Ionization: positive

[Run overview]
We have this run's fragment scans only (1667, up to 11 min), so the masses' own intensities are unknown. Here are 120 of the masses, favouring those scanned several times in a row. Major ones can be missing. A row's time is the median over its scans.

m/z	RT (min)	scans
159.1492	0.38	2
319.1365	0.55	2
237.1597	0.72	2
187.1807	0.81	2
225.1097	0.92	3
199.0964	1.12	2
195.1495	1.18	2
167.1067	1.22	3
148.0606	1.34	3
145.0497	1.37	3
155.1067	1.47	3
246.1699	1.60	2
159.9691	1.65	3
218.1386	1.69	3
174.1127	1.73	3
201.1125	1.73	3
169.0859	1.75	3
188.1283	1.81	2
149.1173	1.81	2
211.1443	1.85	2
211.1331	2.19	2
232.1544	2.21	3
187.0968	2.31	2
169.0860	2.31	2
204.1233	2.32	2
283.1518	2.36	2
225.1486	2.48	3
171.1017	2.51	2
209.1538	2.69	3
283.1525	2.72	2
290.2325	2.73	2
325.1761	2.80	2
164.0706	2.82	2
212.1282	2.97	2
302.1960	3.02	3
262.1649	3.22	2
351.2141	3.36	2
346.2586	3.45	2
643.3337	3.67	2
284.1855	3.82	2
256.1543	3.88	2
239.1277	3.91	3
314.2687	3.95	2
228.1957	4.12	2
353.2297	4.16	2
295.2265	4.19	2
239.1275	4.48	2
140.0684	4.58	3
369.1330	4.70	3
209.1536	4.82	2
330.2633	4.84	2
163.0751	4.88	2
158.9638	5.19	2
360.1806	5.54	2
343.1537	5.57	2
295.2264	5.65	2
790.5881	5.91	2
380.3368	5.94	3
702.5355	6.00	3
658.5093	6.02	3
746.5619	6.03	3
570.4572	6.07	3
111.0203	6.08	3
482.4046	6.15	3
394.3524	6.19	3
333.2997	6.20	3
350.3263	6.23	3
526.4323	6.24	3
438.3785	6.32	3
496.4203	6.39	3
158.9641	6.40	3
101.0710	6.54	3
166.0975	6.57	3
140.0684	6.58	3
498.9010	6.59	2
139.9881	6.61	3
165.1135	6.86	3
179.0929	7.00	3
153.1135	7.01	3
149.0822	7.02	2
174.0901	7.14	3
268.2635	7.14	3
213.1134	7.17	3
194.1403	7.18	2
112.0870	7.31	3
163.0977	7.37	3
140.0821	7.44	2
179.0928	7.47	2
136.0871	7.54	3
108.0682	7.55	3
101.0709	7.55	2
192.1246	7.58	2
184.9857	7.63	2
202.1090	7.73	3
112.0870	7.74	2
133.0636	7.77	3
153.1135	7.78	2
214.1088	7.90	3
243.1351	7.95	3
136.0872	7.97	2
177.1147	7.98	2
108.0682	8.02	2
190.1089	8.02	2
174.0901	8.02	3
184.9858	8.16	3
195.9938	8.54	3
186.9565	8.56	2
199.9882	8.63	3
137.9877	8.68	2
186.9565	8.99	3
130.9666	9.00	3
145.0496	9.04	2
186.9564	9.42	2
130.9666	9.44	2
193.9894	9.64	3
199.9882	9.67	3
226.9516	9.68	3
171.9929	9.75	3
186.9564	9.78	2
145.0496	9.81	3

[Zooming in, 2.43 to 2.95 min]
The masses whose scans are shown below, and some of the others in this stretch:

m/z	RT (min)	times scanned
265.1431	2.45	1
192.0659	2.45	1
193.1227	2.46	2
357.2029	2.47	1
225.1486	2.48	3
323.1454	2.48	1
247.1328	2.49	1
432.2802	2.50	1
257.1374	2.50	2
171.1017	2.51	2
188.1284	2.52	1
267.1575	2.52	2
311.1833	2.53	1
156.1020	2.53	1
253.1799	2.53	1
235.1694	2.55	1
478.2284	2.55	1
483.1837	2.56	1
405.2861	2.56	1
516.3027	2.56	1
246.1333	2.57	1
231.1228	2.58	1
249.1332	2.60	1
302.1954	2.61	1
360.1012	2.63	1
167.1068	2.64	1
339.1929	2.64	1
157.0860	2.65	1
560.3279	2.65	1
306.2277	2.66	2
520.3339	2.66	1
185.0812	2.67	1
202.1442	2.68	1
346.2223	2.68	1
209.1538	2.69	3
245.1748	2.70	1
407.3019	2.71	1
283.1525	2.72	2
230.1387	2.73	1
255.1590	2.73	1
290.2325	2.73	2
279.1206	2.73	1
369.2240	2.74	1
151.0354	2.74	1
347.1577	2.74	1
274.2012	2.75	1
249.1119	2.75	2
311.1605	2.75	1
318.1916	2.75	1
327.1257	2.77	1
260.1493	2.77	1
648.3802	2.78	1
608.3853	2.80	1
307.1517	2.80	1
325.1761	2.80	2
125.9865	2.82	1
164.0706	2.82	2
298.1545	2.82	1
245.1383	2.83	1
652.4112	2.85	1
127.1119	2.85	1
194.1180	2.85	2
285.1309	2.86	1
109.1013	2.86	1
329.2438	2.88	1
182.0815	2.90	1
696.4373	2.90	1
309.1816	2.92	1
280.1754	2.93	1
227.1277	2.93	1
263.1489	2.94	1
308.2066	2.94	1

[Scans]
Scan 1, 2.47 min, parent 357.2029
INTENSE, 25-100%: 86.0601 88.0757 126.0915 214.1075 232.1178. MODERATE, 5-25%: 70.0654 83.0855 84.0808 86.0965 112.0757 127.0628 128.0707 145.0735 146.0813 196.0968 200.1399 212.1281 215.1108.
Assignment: Fragments with one fitting formula: 146.0813 C6H12NO3+, 128.0707 C6H10NO2+, 126.0915 C7H12NO+, 112.0757 C6H10NO+, 88.0757 C4H10NO+, 86.0965 C5H12N+, 86.0601 C4H8NO+, 84.0808 C5H10N+, 83.0855 C6H11+, 70.0654 C4H8N+.

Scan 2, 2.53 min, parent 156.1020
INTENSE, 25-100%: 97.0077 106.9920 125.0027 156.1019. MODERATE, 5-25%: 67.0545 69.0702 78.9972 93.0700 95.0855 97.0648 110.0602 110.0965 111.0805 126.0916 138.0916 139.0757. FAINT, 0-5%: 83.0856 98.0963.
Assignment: C8H14NO2+; most likely C8H13NO2 as [M+H]+. No structure assigned. Some main peaks are unassigned, so the spectrum may be mixed.

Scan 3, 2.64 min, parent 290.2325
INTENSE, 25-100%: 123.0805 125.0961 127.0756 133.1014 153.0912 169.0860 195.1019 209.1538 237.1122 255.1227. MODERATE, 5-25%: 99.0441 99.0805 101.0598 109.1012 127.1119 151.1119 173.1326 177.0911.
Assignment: Tentative composition C15H32NO4+.
Assigned peaks: 209.1538: C13H21O2+; 173.1326: C13H17+; 153.0912: C9H13O2+; 151.1119: C10H15O+; 133.1014: C10H13+; 127.1119: C8H15O+; 127.0756: C7H11O2+; 125.0961: C8H13O+; 123.0805: C8H11O+; 109.1012: C8H13+; 101.0598: C5H9O2+; 99.0805: C6H11O+; 99.0441: C5H7O2+

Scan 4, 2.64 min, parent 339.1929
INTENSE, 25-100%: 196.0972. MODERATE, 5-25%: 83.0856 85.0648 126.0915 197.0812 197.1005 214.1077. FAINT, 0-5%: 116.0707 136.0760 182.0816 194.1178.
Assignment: Fragments with one fitting formula: 126.0915 C7H12NO+, 85.0648 C5H9O+, 83.0856 C6H11+.

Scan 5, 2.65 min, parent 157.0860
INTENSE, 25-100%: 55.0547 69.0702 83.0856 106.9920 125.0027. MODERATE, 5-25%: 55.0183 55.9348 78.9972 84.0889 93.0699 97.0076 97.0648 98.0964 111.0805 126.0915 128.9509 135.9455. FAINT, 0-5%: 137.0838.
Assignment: C8H13O3+; most likely C8H12O3 as [M+H]+. No structure assigned.
Assigned peaks: 111.0805: C7H11O+ (loss of CH2O2); 97.0648: C6H9O+ (loss of C2H4O2); 93.0699: C7H9+ (loss of CH2O2 + H2O); 83.0856: C6H11+ (loss of C2H2O3); 69.0702: C5H9+ (loss of C3H4O3); 55.0547: C4H7+; 55.0183: C3H3O+
Structure candidates, most likely first: Suberic acid, O=C(O)CCCCCCC(=O)O as [M+H-H2O]+ (0.19); 4,4-dimethyloxepane-2,7-dione, CC1(C)CCC(=O)OC(=O)C1 as [M+H]+ (0.06); 3-ethyl-3-methyloxane-2,6-dione, CCC1(C)CCC(=O)OC1=O as [M+H]+ (0.05); 3,3-dimethyloxepane-2,7-dione, CC1(C)CCCC(=O)OC1=O as [M+H]+ (0.04); oxonane-2,9-dione, O=C1CCCCCCC(=O)O1 as [M+H]+ (0.04); something else (0.62)

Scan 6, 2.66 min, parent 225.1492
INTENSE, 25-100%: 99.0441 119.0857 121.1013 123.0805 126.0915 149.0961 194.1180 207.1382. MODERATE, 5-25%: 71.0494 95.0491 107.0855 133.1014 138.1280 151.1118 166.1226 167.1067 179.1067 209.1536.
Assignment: C13H21O3+; most likely C13H20O3 as [M+H]+. No structure assigned.
Assigned peaks: 207.1382: C13H19O2+ (loss of H2O); 179.1067: C11H15O2+ (loss of C2H6O); 167.1067: C10H15O2+ (loss of C3H6O); 151.1118: C10H15O+ (loss of C3H6O2); 149.0961: C10H13O+ (loss of C3H8O2); 133.1014: C10H13+ (loss of C3H8O3); 123.0805: C8H11O+; 121.1013: C9H13+; 119.0857: C9H11+; 107.0855: C8H11+; 99.0441: C5H7O2+; 95.0491: C6H7O+; 71.0494: C4H7O+

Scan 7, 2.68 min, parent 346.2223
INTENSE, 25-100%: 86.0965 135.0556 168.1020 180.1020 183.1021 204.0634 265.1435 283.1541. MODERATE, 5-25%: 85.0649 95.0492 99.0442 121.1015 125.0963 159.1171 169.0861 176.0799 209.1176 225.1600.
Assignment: Tentative composition C17H32NO6+.
Assigned peaks: 283.1541: C15H23O5+; 265.1435: C15H21O4+; 183.1021: C10H15O3+; 180.1020: C10H14NO2+; 169.0861: C9H13O3+; 168.1020: C9H14NO2+; 159.1171: C12H15+; 125.0963: C8H13O+; 121.1015: C9H13+; 99.0442: C5H7O2+; 95.0492: C6H7O+; 86.0965: C5H12N+; 85.0649: C5H9O+

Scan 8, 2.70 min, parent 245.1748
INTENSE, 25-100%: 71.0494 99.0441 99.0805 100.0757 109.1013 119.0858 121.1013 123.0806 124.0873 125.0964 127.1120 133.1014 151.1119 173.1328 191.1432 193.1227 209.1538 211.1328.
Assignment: Precursor loses 2 H2O to 209.1538, 3 H2O to 191.1432. Fragments with one fitting formula: 127.1120 C8H15O+, 125.0964 C8H13O+, 124.0873 C6H10N3+, 109.1013 C8H13+, 99.0805 C6H11O+, 99.0441 C5H7O2+, 71.0494 C4H7O+.

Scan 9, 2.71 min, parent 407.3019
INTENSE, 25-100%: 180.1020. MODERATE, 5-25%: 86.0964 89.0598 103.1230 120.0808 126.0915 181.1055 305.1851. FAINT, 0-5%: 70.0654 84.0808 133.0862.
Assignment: Fragments with one fitting formula: 126.0915 C7H12NO+, 120.0808 C8H10N+, 103.1230 C5H15N2+, 89.0598 C4H9O2+, 86.0964 C5H12N+. Ranked ion formulas (unconfirmed): C22H39N4O3+ 0.45.

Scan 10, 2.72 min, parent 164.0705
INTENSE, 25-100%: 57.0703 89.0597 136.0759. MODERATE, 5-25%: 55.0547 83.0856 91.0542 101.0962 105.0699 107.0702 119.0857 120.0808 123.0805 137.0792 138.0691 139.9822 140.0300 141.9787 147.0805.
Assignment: Precursor loses CO to 136.0759, CO2 to 120.0808. Ranked ion formulas (unconfirmed): C9H10NO2+ 0.84. The first would be C9H9NO2 as [M+H]+. If C9H10NO2+: assigned ions: 136.0759 C8H10NO+, 120.0808 C8H10N+, 105.0699 C8H9+, 91.0542 C7H7+, 55.0547 C4H7+.

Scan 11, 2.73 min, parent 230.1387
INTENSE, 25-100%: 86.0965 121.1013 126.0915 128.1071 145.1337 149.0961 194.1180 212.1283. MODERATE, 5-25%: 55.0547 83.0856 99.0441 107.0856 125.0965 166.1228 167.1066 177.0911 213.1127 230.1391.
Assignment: C11H20NO4+; most likely C11H19NO4 as [M+H]+. No structure assigned.
Assigned peaks: 230.1391: precursor; 213.1127: C11H17O4+ (loss of NH3); 212.1283: C11H18NO3+ (loss of H2O); 194.1180: C11H16NO2+ (loss of 2 H2O); 177.0911: C11H13O2+ (loss of 2 H2O + NH3); 167.1066: C10H15O2+ (loss of CH5NO2); 166.1228: C10H16NO+ (loss of CH2O2 + H2O); 149.0961: C10H13O+; 128.1071: C7H14NO+; 126.0915: C7H12NO+; 125.0965: C8H13O+; 121.1013: C9H13+; 107.0856: C8H11+; 99.0441: C5H7O2+; 86.0965: C5H12N+; 83.0856: C6H11+; 55.0547: C4H7+

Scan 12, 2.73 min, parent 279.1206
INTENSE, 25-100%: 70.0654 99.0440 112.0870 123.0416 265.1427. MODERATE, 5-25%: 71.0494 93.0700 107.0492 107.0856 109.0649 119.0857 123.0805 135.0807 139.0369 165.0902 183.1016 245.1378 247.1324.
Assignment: Fragments with one fitting formula: 135.0807 C9H11O+, 123.0805 C8H11O+, 119.0857 C9H11+, 112.0870 C5H10N3+, 109.0649 C7H9O+, 107.0856 C8H11+, 107.0492 C7H7O+, 99.0440 C5H7O2+, 93.0700 C7H9+, 71.0494 C4H7O+, 70.0654 C4H8N+.

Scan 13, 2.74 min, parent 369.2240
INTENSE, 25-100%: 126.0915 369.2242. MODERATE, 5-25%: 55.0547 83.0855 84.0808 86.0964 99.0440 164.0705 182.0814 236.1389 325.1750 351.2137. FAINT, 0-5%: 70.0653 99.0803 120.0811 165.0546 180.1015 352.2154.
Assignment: Precursor loses H2O to 351.2137. Fragments with one fitting formula: 126.0915 C7H12NO+, 120.0811 C8H10N+, 99.0803 C6H11O+, 99.0440 C5H7O2+, 86.0964 C5H12N+, 84.0808 C5H10N+, 83.0855 C6H11+, 70.0653 C4H8N+, 55.0547 C4H7+.

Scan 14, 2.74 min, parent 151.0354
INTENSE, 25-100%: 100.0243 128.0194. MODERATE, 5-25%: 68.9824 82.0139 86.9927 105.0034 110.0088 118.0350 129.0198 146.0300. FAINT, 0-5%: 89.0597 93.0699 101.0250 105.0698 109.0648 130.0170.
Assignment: Likely magnesium adduct ion: MgC5H7N2O2+.

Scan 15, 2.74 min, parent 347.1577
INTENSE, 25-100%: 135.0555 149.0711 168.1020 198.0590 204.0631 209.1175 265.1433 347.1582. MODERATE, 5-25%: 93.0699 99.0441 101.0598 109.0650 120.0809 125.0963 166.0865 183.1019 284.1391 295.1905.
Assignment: Tentative composition C16H24N2NaO5+. This ion alone may not settle the call.
Assigned peaks: 347.1582: precursor; 265.1433: C15H21O4+ (loss of CH3N2NaO); 209.1175: C12H17O3+; 204.0631: C9H11NNaO3+; 183.1019: C10H15O3+; 168.1020: C9H14NO2+; 166.0865: C9H12NO2+; 149.0711: C8H9N2O+; 135.0555: C7H7N2O+; 125.0963: C8H13O+; 120.0809: C8H10N+; 109.0650: C7H9O+; 101.0598: C5H9O2+; 99.0441: C5H7O2+; 93.0699: C7H9+

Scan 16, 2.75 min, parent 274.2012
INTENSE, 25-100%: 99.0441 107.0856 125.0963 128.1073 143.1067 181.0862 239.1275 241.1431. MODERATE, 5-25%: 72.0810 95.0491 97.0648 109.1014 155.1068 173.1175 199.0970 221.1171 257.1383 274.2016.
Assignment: Tentative composition C14H28NO4+.
Assigned peaks: 274.2016: precursor; 173.1175: C9H17O3+; 155.1068: C9H15O2+; 143.1067: C8H15O2+; 125.0963: C8H13O+; 109.1014: C8H13+; 107.0856: C8H11+; 99.0441: C5H7O2+; 97.0648: C6H9O+; 95.0491: C6H7O+

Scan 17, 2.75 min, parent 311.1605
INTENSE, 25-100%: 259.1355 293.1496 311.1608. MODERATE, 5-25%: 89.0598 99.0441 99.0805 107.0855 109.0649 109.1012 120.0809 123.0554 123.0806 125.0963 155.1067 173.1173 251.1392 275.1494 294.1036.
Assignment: Precursor loses H2O to 293.1496, C2H4O2 to 251.1392. Fragments with one fitting formula: 173.1173 C9H17O3+, 155.1067 C9H15O2+, 125.0963 C8H13O+, 123.0806 C8H11O+, 123.0554 C6H7N2O+, 120.0809 C8H10N+, 109.1012 C8H13+, 109.0649 C7H9O+, 107.0855 C8H11+, 99.0805 C6H11O+, 99.0441 C5H7O2+, 89.0598 C4H9O2+.

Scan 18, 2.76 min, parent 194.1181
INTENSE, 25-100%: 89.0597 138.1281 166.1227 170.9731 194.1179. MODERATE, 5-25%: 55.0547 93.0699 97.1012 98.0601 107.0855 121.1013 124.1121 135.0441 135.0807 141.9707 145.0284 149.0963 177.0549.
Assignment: Tentative composition C11H16NO2+.
Assigned peaks: 194.1179: precursor; 166.1227: C10H16NO+ (loss of CO); 149.0963: C10H13O+ (loss of CH3NO); 138.1281: C9H16N+ (loss of C2O2); 135.0807: C9H11O+ (loss of C2H5NO); 135.0441: C8H7O2+ (loss of C3H9N); 124.1121: C8H14N+ (loss of C3H2O2); 121.1013: C9H13+ (loss of C2H3NO2); 107.0855: C8H11+ (loss of C3H5NO2); 98.0601: C5H8NO+ (loss of C6H8O); 97.1012: C7H13+ (loss of C4H3NO2); 93.0699: C7H9+; 55.0547: C4H7+

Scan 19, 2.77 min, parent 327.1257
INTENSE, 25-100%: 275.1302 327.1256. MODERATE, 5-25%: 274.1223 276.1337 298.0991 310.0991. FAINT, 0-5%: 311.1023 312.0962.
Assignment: C19H20ClN2O+; most likely C19H19ClN2O as [M+H]+. No structure assigned.

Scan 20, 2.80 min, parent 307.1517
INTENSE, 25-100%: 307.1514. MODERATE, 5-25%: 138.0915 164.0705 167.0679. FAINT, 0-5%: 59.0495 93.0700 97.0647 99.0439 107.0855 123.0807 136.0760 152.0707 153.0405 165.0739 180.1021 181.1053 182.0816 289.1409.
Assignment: Composition C15H24NaO5+; not identified further. This scan alone may not settle the call.

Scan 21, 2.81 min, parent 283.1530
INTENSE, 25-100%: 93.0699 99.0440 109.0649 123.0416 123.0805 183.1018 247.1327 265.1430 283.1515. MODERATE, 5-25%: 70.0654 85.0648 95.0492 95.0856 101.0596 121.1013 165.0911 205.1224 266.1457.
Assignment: Precursor loses H2O to 265.1430, 2 H2O to 247.1327, C6H10O5 to 121.1013. Fragments with one fitting formula: 123.0805 C8H11O+, 121.1013 C9H13+, 109.0649 C7H9O+, 101.0596 C5H9O2+, 99.0440 C5H7O2+, 95.0856 C7H11+, 95.0492 C6H7O+, 93.0699 C7H9+, 85.0648 C5H9O+, 70.0654 C4H8N+.

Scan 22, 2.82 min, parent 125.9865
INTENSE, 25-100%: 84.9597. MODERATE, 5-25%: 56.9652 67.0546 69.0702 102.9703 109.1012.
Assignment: Likely calcium adduct ion: CaC3H4NO2+.

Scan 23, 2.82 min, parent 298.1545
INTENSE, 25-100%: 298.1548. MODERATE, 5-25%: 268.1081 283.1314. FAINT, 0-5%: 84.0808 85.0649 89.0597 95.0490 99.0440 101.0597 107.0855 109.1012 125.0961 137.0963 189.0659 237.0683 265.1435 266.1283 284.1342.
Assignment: Tentative composition C17H20N3O2+.
Assigned peaks: 298.1548: precursor; 283.1314: C16H17N3O2+•; 268.1081: C15H14N3O2+ (loss of C2H6); 266.1283: C16H16N3O+ (loss of CH4O); 189.0659: C10H9N2O2+; 137.0963: C9H13O+; 125.0961: C8H13O+; 109.1012: C8H13+; 107.0855: C8H11+; 101.0597: C5H9O2+; 99.0440: C5H7O2+; 95.0490: C6H7O+; 85.0649: C5H9O+; 84.0808: C5H10N+

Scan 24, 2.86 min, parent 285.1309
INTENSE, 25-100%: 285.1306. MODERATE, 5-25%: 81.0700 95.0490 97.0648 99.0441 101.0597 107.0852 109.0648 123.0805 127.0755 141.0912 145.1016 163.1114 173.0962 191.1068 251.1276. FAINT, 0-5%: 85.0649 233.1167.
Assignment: Fragments with one fitting formula: 145.1016 C11H13+, 141.0912 C8H13O2+, 127.0755 C7H11O2+, 123.0805 C8H11O+, 109.0648 C7H9O+, 107.0852 C8H11+, 101.0597 C5H9O2+, 99.0441 C5H7O2+, 97.0648 C6H9O+, 95.0490 C6H7O+, 85.0649 C5H9O+, 81.0700 C6H9+.

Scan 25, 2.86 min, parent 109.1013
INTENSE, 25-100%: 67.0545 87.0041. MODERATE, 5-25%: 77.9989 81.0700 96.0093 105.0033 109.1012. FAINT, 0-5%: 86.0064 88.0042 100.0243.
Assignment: Composition C8H13+; not identified further. This scan alone may not settle the call. Some main peaks are unassigned, so the spectrum may be mixed.

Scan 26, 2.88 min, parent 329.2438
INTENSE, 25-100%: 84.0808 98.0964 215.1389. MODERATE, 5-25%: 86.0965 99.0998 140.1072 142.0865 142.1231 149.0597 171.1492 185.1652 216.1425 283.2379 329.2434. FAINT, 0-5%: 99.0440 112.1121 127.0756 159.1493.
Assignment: Tentative composition C17H33N2O4+.
Assigned peaks: 329.2434: precursor; 283.2379: C16H31N2O2+ (loss of CH2O2); 215.1389: C10H19N2O3+; 185.1652: C10H21N2O+; 171.1492: C9H19N2O+; 159.1493: C8H19N2O+; 149.0597: C9H9O2+; 142.1231: C8H16NO+; 142.0865: C7H12NO2+; 140.1072: C8H14NO+; 127.0756: C7H11O2+; 112.1121: C7H14N+; 99.0440: C5H7O2+; 98.0964: C6H12N+; 86.0965: C5H12N+; 84.0808: C5H10N+

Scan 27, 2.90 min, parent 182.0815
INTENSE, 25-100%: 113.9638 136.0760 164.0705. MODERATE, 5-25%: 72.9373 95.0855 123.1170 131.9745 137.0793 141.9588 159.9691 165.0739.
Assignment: C9H12NO3+; most likely C9H11NO3 as [M+H]+. No structure assigned.
Assigned peaks: 164.0705: C9H10NO2+ (loss of H2O); 136.0760: C8H10NO+ (loss of CH2O2); 95.0855: C7H11+ (loss of C2HNO3)

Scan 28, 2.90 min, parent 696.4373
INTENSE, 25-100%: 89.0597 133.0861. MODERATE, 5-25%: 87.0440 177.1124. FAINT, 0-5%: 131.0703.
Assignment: [M+NH4]+ of C30H62O16, probably HO-PEG15-OH, OCCOCCOCCOCCOCCOCCOCCOCCOCCOCCOCCOCCOCCOCCOCCO.
Assigned peaks: 177.1124: C8H17O4+; 133.0861: C6H13O3+; 131.0703: C6H11O3+; 89.0597: C4H9O2+; 87.0440: C4H7O2+
Structure candidates for C30H62O16 [M+NH4]+, most likely first: HO-PEG15-OH, OCCOCCOCCOCCOCCOCCOCCOCCOCCOCCOCCOCCOCCOCCOCCO (0.88); something else (0.12)

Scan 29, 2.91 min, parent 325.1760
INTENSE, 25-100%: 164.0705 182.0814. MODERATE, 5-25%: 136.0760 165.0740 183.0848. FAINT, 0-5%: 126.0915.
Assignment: Tentative composition C16H25N2O5+. This ion alone may not settle the call.
Assigned peaks: 182.0814: C9H12NO3+; 164.0705: C9H10NO2+; 136.0760: C8H10NO+; 126.0915: C7H12NO+

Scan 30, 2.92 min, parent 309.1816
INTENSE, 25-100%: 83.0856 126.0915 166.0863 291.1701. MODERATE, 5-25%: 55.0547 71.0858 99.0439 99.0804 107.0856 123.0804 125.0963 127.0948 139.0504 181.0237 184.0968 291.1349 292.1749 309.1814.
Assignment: Composition C16H25N2O4+; not identified further. This scan alone may not settle the call.
Assigned peaks: 309.1814: precursor; 291.1701: C16H23N2O3+ (loss of H2O); 184.0968: C9H14NO3+; 181.0237: C7H5N2O4+; 166.0863: C9H12NO2+; 139.0504: C6H7N2O2+; 126.0915: C7H12NO+; 125.0963: C8H13O+; 123.0804: C8H11O+; 107.0856: C8H11+; 99.0804: C6H11O+; 99.0439: C5H7O2+; 83.0856: C6H11+; 71.0858: C5H11+; 55.0547: C4H7+

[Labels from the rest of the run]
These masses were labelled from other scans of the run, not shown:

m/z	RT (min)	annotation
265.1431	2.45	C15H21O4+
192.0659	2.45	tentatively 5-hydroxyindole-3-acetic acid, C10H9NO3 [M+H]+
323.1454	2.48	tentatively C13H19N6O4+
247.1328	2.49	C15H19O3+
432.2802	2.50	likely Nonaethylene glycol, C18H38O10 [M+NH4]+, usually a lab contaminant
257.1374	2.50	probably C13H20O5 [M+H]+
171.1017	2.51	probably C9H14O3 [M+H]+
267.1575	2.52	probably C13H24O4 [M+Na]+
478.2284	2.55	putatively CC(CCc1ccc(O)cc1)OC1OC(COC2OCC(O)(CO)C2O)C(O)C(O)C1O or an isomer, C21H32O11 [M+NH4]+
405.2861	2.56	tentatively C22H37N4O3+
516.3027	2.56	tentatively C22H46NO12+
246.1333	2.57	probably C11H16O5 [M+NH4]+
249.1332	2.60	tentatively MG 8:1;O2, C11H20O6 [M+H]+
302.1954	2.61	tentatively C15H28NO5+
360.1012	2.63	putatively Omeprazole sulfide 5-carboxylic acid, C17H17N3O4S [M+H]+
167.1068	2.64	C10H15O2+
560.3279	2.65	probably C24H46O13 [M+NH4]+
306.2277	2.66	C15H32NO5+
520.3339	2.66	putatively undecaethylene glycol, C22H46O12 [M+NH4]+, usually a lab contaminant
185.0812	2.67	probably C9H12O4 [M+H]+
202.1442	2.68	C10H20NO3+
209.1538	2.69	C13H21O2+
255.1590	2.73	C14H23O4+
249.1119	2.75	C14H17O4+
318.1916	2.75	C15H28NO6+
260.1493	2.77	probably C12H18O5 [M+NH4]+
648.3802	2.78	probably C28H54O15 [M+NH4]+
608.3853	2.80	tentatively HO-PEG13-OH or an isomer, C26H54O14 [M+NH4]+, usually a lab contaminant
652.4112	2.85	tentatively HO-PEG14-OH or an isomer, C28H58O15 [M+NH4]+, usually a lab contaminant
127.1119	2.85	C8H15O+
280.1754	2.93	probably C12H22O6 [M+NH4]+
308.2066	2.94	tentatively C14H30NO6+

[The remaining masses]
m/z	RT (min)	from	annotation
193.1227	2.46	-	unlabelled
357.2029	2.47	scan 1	unlabelled
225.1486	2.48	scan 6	probably C13H20O3 [M+H]+
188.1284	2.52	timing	probably [M+NH4]+ of the molecule that gives 171.1017 (C9H14O3)
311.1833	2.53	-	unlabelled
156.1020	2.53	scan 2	probably C8H13NO2 [M+H]+ (the spectrum may be mixed)
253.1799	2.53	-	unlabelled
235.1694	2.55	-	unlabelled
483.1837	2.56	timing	probably [M+Na]+ of the molecule that gives 478.2284 (C21H32O11)
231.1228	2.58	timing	probably [M+H-H2O]+ of the molecule that gives 249.1332 (tentatively MG 8:1;O2)
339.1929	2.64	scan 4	unlabelled
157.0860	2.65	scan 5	probably C8H12O3 [M+H]+
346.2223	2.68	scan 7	tentatively C17H32NO6+
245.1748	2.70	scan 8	unlabelled
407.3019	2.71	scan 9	unlabelled
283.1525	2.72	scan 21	unlabelled
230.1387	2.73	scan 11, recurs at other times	probably C11H19NO4 [M+H]+ (perhaps background, or a peak's tail)
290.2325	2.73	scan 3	tentatively C15H32NO4+
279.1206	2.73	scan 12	unlabelled
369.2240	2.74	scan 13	unlabelled
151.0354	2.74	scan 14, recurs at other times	probably a magnesium adduct ion (perhaps background, or a peak's tail)
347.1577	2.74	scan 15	tentatively C16H24N2NaO5+
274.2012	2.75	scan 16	tentatively C14H28NO4+
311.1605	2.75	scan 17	unlabelled
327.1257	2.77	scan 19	probably C19H19ClN2O [M+H]+
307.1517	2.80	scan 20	probably C15H24NaO5+
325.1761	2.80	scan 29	tentatively C16H25N2O5+
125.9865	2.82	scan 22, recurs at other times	probably a calcium adduct ion (perhaps background, or a peak's tail)
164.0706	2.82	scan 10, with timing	probably [M+H-H2O]+ of the molecule that gives 182.0815 (C9H11NO3)
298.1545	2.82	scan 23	tentatively C17H20N3O2+
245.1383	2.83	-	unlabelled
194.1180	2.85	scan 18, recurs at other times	tentatively C11H16NO2+ (perhaps background, or a peak's tail)
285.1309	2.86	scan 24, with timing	probably [M+Na]+ of the molecule that gives 280.1754 (C12H22O6)
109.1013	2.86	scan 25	probably C8H13+ (the spectrum may be mixed)
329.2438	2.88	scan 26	tentatively C17H33N2O4+
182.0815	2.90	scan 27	probably C9H11NO3 [M+H]+
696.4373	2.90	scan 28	likely HO-PEG15-OH, C30H62O16 [M+NH4]+, usually a lab contaminant
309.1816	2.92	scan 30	probably C16H25N2O4+
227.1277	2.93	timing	probably [M+H-2H2O]+ of the molecule that gives 280.1754 (C12H22O6)
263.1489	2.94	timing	probably [M+H]+ of the molecule that gives 280.1754 (C12H22O6)

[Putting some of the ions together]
- At 2.51 min, 2 masses probably come from one molecule, C9H14O3: 171.1017 [M+H]+ and 188.1284 [M+NH4]+.
- At 2.55 min, 2 masses probably come from one molecule, putatively CC(CCc1ccc(O)cc1)OC1OC(COC2OCC(O)(CO)C2O)C(O)C(O)C1O or an isomer (C21H32O11): 478.2284 [M+NH4]+ and 483.1837 [M+Na]+.
- At 2.60 min, 2 masses probably come from one molecule, tentatively MG 8:1;O2 (C11H20O6): 249.1332 [M+H]+ and 231.1228 [M+H-H2O]+.
- At 2.90 min, 2 masses probably come from one molecule, C9H11NO3: 182.0815 [M+H]+ and 164.0706 [M+H-H2O]+.
- At 2.93 min, 4 masses probably come from one molecule, C12H22O6: 280.1754 [M+NH4]+, 263.1489 [M+H]+, 285.1309 [M+Na]+ and 227.1277 [M+H-2H2O]+.